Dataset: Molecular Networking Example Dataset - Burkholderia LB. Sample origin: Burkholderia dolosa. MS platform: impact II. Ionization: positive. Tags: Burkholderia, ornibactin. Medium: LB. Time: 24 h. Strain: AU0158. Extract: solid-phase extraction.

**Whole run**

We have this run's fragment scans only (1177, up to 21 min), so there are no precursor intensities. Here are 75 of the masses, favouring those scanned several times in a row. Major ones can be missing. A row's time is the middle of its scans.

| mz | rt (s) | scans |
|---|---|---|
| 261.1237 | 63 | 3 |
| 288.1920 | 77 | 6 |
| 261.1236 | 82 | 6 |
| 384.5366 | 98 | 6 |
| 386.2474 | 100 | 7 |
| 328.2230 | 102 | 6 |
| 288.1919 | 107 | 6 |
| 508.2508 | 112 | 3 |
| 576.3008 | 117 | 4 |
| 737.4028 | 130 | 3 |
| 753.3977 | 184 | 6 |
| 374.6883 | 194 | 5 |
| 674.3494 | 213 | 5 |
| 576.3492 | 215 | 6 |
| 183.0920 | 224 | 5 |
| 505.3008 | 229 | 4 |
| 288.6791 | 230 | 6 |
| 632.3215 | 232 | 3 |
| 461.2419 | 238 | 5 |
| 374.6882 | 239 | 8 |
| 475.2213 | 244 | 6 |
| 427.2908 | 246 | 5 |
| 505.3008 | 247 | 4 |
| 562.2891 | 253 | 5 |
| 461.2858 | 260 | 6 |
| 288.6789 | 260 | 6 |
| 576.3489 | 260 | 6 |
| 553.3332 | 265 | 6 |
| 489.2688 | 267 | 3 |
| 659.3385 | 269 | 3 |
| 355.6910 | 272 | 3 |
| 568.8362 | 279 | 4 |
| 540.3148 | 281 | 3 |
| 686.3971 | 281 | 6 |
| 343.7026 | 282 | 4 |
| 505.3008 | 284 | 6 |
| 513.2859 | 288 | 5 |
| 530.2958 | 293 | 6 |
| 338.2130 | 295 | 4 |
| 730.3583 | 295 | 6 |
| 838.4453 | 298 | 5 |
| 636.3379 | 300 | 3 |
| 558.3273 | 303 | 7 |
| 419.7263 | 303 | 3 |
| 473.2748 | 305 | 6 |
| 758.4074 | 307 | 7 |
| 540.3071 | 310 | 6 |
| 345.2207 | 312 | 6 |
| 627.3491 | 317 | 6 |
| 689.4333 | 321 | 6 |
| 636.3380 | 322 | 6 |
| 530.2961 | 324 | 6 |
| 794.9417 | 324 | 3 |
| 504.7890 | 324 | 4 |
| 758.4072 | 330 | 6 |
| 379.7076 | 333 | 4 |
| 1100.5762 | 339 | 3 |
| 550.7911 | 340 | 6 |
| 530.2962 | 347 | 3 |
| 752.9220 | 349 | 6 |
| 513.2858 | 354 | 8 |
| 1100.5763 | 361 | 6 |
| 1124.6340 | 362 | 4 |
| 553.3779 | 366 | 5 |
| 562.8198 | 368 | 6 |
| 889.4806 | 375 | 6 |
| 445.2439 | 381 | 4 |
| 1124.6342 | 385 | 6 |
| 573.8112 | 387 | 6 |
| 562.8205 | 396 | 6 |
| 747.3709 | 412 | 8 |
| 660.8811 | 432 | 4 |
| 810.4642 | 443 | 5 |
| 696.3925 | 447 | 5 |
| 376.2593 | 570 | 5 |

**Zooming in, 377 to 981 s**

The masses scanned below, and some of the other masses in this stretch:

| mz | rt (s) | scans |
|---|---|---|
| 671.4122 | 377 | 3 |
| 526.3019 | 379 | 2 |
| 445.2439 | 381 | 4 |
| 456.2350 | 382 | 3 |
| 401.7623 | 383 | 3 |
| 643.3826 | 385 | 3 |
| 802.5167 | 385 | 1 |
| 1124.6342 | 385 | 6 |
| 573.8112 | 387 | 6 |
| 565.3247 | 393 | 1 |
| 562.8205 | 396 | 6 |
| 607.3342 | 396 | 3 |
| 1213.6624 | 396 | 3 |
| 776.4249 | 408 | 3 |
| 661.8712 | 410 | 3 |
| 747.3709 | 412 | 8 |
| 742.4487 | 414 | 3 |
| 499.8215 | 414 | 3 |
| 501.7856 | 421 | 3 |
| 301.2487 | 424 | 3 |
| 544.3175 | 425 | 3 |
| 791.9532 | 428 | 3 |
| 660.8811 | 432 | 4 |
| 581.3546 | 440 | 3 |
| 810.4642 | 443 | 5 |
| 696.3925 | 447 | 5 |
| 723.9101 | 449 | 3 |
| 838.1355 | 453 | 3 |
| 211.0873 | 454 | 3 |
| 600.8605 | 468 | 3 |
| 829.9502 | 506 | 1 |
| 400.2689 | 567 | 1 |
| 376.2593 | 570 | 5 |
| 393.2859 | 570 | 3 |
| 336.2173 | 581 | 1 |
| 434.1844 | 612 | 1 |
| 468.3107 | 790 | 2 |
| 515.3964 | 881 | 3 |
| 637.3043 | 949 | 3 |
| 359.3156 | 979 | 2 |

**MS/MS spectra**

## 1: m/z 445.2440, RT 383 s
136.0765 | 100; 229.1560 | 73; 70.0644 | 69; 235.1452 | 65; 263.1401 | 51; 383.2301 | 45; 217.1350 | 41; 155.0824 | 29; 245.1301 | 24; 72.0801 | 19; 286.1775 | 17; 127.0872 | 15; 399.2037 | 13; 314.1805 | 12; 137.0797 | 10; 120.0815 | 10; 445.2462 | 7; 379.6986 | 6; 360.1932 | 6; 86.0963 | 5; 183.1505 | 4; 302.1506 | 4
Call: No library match. Candidate ion formulas, none certain: C23H33N4O5+ 0.11. Mass differences fit C2H6O to 399.2037. Small ions: 136.0765 C8H10NO+, 127.0872 C6H11N2O+, 120.0815 C8H10N+, 86.0963 C5H12N+, 72.0801 C4H10N+, 70.0644 C4H8N+. Commonly read as 136.0765 (tyrosine immonium), 70.0644 (proline immonium), though other structures fit.

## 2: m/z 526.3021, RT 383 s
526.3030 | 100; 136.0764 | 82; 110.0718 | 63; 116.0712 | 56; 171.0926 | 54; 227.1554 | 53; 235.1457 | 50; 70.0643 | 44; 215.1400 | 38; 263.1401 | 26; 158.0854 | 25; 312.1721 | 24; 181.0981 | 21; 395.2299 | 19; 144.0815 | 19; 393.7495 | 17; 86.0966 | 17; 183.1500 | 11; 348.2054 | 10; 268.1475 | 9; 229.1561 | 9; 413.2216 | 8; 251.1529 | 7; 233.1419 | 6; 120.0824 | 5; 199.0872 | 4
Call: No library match. No confident formula. Small ions: 144.0815 C10H10N+, 136.0764 C8H10NO+, 116.0712 C5H10NO2+, 86.0966 C5H12N+. Commonly read as 136.0764 (tyrosine immonium), 86.0966 (leucine or isoleucine immonium), though other structures fit.

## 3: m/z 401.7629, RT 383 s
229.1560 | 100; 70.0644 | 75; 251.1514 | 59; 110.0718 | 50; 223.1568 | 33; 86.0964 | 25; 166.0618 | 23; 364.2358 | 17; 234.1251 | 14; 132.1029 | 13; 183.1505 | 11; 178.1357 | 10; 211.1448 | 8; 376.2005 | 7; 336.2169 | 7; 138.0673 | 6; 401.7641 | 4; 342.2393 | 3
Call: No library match. No confident formula. Small ions: 132.1029 C6H14NO2+, 86.0964 C5H12N+, 70.0644 C4H8N+. Commonly read as 86.0964 (leucine or isoleucine immonium), 70.0644 (proline immonium), though other structures fit.

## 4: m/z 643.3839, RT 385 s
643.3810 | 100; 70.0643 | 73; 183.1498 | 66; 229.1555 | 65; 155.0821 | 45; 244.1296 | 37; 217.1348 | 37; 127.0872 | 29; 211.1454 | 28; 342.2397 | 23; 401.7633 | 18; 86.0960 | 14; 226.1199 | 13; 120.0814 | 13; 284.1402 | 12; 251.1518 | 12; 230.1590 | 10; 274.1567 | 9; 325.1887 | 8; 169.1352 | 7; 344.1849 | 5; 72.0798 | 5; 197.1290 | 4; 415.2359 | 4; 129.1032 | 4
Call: Ion C33H51N6O7+, likely [M+H]+ of C33H50N6O7; structure open. This scan alone may not settle the call. Estimated probability 0.73.
Peak formulas, by exact mass:
70.0643 = C4H8N+
86.0960 = C5H12N+
120.0814 = C8H10N+
127.0872 = C6H11N2O+
129.1032 = C6H13N2O+
155.0821 = C7H11N2O2+
183.1498 = C10H19N2O+
197.1290 = C10H17N2O2+
211.1454 = C11H19N2O2+
217.1348 = C13H17N2O+
226.1199 = C10H16N3O3+
229.1555 = C11H21N2O3+
244.1296 = C10H18N3O4+
284.1402 = C16H18N3O2+
342.2397 = C17H32N3O4+
643.3810 = C33H51N6O7+ (precursor)

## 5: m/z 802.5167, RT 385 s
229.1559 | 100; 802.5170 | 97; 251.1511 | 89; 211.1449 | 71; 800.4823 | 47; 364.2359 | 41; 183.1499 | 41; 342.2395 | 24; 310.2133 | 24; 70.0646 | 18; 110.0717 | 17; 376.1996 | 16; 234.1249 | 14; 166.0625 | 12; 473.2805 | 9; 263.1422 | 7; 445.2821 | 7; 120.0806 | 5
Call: Tentative composition C40H68N9O8+. Estimated probability 0.70.
Peak formulas, by exact mass:
70.0646 = C4H8N+
110.0717 = C5H8N3+
120.0806 = C8H10N+
166.0625 = C9H10O3+•
183.1499 = C10H19N2O+
211.1449 = C11H19N2O2+
229.1559 = C11H21N2O3+
234.1249 = C12H16N3O2+
251.1511 = C12H19N4O2+
310.2133 = C16H28N3O3+
364.2359 = C18H30N5O3+
802.5170 = C40H68N9O8+ (precursor)
Ranked candidates for C40H67N9O8 [M+H]+:
CC(C)CC(N)C(=O)NC(Cc1cnc[nH]1)C(=O)NC(CC(C)C)C(=O)N1CCCC1C(=O)NC(CC(C)C)C(=O)N1CCCC1C(=O)NC(CC(C)C)C(=O)O 0.41
CC(C)CC(NC(=O)C(CC(C)C)NC(=O)C1CCCN1C(=O)C(CC(C)C)NC(=O)C1CCCN1C(=O)C(CC(C)C)NC(=O)C(N)Cc1cnc[nH]1)C(=O)O 0.03
none of these 0.56

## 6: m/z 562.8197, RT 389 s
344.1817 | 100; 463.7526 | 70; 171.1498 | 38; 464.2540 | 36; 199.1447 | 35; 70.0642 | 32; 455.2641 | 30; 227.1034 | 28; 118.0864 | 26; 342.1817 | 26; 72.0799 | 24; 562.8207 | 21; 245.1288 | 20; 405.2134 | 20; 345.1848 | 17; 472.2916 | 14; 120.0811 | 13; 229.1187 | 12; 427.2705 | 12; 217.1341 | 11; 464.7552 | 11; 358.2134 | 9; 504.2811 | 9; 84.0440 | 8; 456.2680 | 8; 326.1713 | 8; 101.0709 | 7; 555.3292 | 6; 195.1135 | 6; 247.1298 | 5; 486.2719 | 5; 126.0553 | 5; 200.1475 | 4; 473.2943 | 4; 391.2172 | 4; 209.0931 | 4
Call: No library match. No confident formula. Small ions: 171.1498 C9H19N2O+, 120.0811 C8H10N+, 118.0864 C5H12NO2+, 101.0709 C4H9N2O+, 84.0440 C4H6NO+.

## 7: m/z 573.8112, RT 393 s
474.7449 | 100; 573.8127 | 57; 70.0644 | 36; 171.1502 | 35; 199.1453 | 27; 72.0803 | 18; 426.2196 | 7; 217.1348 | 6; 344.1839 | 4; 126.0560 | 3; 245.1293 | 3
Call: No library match. No confident formula. Small ions: 171.1502 C9H19N2O+, 72.0803 C4H10N+, 70.0644 C4H8N+. Commonly read as 70.0644 (proline immonium), though other structures fit.

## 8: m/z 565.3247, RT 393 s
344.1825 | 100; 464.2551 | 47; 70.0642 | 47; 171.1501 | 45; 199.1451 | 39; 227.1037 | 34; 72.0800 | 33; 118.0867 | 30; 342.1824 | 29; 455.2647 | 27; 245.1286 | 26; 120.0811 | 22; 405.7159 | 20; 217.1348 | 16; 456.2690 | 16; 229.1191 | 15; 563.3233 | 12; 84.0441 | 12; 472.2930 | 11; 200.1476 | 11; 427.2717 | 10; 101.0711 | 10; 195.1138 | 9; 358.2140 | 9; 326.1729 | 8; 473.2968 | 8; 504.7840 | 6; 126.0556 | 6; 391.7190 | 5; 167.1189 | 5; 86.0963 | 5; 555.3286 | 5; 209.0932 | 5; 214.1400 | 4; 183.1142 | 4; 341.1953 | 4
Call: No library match. No confident formula. Small ions: 171.1501 C9H19N2O+, 126.0556 C6H8NO2+, 120.0811 C8H10N+, 118.0867 C5H12NO2+, 101.0711 C4H9N2O+, 84.0441 C4H6NO+. Commonly read as 120.0811 (phenylalanine immonium), though other structures fit.

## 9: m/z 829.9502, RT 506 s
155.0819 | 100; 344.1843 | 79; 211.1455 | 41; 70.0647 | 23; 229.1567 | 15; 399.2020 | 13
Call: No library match. No confident formula. Small ions: 155.0819 C7H11N2O2+, 70.0647 C4H8N+. Commonly read as 70.0647 (proline immonium), though other structures fit.

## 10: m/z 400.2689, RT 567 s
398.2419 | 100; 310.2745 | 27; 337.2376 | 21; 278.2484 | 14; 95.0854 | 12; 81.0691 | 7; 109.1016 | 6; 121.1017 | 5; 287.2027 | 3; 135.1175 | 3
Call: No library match. No confident formula. Small ions: 109.1016 C8H13+, 95.0854 C7H11+, 81.0691 C6H9+.

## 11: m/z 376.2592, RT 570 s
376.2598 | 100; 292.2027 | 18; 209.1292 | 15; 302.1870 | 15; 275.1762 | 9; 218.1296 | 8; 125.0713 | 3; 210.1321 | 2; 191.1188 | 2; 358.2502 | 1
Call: The ion is C21H34N3O3+. Estimated probability 0.94. Class: Benzene and substituted derivatives.
Peak formulas, by exact mass:
125.0713 = C6H9N2O+
191.1188 = C11H15N2O+
209.1292 = C11H17N2O2+
218.1296 = C12H16N3O+
275.1762 = C16H23N2O2+
292.2027 = C16H26N3O2+ loss of C5H8O
302.1870 = C17H24N3O2+ loss of C4H10O
358.2502 = C21H32N3O2+ loss of H2O
376.2598 = C21H34N3O3+ (precursor)

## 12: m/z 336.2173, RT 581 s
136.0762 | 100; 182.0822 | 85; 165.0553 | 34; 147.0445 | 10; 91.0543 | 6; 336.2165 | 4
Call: [M+H]+ of C10:0 N-Acyl Tyrosine (C19H29NO4); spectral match. c1cc(CC(NC(=O)CCCCCCCCC)C(=O)O)ccc1O.
Peak formulas, by exact mass:
91.0543 = C7H7+ benzyl/tropylium
136.0762 = C8H10NO+ tyrosine immonium
147.0445 = C9H7O2+
165.0553 = C9H9O3+ from *C(Cc1ccc(O)cc1)C(=O)O
182.0822 = C9H12NO3+ from *NC(Cc1ccc(O)cc1)C(=O)O
336.2165 = C19H30NO4+ (precursor)

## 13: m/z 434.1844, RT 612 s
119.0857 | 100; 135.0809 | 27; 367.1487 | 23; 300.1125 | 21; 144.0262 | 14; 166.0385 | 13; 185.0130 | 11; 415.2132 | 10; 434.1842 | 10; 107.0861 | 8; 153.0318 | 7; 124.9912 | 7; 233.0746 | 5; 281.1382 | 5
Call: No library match. No confident formula. Small ions: 135.0809 C9H11O+, 119.0857 C9H11+, 107.0861 C8H11+.

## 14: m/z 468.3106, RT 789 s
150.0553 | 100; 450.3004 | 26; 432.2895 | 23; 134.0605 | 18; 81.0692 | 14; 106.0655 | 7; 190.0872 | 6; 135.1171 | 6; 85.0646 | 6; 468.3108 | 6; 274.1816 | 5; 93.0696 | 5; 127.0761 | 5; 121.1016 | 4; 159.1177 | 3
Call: The ion is C29H42NO4+. Estimated probability 0.99.
Peak formulas, by exact mass:
81.0692 = C6H9+
85.0646 = C5H9O+
93.0696 = C7H9+
106.0655 = C7H8N+
127.0761 = C7H11O2+
134.0605 = C8H8NO+
135.1171 = C10H15+
150.0553 = C8H8NO2+
190.0872 = C11H12NO2+
274.1816 = C17H24NO2+
432.2895 = C29H38NO2+ loss of 2 H2O
450.3004 = C29H40NO3+ loss of H2O
468.3108 = C29H42NO4+ (precursor)

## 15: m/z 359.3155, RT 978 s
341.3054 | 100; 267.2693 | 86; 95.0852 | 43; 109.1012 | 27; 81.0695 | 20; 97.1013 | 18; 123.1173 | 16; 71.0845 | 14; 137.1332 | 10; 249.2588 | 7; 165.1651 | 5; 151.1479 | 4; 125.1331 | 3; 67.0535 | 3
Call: [M+H]+ of C21H42O4. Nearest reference: MG 18:0; the fit is partial. Compound class: monoacylglycerol.
Peak formulas, by exact mass:
67.0535 = C5H7+
81.0695 = C6H9+
95.0852 = C7H11+
97.1013 = C7H13+
109.1012 = C8H13+
123.1173 = C9H15+
125.1331 = C9H17+
137.1332 = C10H17+
151.1479 = C11H19+
249.2588 = C18H33+
267.2693 = C18H35O+ loss of C3H8O3
341.3054 = C21H41O3+ loss of H2O

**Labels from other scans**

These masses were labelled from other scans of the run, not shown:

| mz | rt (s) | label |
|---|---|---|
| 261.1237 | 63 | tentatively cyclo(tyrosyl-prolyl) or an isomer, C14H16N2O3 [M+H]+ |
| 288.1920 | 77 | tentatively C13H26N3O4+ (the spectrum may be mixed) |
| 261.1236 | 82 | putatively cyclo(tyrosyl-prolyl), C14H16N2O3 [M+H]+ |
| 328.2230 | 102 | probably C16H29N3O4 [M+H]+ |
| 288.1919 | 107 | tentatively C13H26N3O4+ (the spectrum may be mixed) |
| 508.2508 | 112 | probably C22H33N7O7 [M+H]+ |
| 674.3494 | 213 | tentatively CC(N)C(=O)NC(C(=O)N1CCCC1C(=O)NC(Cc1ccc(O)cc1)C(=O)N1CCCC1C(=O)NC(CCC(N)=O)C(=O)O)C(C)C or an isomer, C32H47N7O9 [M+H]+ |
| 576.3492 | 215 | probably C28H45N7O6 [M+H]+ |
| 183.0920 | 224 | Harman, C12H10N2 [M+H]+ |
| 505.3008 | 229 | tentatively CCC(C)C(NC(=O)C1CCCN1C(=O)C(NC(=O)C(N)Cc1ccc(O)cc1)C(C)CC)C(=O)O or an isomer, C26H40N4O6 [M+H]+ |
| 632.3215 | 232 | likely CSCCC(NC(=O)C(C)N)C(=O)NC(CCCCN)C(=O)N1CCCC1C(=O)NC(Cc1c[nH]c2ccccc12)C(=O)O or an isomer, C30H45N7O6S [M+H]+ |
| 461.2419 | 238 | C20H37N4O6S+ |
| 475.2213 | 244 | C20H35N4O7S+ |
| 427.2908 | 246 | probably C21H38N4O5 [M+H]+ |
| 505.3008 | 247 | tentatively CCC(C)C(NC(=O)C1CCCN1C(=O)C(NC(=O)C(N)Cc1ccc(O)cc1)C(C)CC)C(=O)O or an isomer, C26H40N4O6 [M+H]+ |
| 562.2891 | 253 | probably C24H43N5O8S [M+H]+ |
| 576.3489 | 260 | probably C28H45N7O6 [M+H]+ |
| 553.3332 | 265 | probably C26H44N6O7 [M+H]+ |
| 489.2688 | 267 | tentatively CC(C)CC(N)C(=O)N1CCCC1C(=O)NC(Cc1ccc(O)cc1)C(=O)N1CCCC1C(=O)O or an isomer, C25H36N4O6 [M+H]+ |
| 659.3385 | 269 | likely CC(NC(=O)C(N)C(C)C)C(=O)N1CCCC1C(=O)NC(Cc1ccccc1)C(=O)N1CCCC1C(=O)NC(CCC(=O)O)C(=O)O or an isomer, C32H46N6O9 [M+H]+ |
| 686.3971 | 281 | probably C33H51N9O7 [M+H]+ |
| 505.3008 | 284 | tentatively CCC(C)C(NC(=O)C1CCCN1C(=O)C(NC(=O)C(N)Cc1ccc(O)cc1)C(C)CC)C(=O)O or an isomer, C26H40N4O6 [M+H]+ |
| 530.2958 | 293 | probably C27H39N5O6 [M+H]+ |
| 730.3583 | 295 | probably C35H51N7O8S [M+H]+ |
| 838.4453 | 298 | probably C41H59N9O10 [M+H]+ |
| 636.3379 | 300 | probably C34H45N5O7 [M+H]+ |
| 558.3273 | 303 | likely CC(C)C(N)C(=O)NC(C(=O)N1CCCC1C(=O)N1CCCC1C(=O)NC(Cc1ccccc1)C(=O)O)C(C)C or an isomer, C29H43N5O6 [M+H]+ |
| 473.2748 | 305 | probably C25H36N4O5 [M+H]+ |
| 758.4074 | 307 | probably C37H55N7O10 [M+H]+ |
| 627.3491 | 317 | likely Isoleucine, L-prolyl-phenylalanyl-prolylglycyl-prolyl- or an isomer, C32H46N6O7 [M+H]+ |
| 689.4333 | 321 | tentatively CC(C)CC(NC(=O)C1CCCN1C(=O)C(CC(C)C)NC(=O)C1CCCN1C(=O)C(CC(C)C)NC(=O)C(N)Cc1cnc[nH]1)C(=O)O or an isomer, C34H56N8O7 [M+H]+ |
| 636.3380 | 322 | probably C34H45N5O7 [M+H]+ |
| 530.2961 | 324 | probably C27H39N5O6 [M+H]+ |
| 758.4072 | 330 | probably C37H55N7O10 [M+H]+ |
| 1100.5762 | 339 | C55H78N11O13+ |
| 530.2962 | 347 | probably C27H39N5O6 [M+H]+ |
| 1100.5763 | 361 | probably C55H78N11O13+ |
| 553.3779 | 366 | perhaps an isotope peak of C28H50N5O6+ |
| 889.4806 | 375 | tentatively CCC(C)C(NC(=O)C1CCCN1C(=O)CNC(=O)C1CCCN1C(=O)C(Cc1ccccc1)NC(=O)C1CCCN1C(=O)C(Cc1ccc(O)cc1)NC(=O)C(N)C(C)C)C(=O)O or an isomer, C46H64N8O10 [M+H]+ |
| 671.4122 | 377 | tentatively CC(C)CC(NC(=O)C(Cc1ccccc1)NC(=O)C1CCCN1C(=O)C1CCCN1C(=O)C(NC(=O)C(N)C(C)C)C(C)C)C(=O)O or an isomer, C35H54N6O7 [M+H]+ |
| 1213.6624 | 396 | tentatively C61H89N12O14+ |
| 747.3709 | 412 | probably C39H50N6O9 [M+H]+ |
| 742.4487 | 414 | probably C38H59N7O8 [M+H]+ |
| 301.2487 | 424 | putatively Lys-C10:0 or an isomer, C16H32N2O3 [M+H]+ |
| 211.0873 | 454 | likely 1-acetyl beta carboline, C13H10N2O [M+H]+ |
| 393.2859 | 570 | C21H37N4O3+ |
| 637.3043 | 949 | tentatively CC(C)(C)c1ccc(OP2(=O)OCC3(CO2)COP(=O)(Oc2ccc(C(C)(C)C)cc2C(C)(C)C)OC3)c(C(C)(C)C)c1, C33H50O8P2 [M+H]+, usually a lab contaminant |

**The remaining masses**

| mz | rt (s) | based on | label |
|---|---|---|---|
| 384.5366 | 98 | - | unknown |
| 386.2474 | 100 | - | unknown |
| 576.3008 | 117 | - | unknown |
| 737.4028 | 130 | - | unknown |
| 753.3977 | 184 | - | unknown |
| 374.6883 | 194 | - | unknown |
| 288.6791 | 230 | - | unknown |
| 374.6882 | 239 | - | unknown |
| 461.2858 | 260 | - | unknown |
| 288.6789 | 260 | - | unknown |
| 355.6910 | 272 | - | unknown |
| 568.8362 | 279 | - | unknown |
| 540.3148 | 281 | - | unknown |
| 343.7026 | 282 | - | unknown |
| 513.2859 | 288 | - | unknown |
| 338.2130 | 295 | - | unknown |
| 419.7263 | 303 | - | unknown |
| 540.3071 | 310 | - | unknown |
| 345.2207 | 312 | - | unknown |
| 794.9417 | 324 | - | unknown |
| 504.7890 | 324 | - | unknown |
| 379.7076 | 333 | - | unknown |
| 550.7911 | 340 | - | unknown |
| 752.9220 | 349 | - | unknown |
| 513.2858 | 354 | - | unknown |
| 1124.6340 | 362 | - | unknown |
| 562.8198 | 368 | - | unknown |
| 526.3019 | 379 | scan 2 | unknown |
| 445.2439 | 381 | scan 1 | unknown |
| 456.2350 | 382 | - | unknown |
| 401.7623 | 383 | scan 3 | unknown |
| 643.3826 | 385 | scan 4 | probably C33H50N6O7 [M+H]+ |
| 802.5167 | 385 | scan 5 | tentatively C40H68N9O8+ |
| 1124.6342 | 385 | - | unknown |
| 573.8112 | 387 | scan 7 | unknown |
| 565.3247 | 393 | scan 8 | unknown |
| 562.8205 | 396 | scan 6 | unknown |
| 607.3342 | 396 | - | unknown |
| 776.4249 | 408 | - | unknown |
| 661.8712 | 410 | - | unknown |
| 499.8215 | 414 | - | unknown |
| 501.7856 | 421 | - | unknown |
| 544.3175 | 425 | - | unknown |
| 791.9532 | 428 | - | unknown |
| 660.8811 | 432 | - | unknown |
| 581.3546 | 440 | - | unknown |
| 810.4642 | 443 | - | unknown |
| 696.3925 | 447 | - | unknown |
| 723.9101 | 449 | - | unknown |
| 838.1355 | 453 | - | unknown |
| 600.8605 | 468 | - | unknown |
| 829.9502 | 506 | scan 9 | unknown |
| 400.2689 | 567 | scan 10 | unknown |
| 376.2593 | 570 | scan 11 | C21H34N3O3+ |
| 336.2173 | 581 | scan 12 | putatively C10:0 N-Acyl Tyrosine, C19H29NO4 [M+H]+ |
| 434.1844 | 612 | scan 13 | unknown |
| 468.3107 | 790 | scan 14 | C29H42NO4+ |
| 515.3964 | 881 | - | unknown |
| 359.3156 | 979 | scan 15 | tentatively MG 18:0 or an isomer, C21H42O4 [M+H]+ |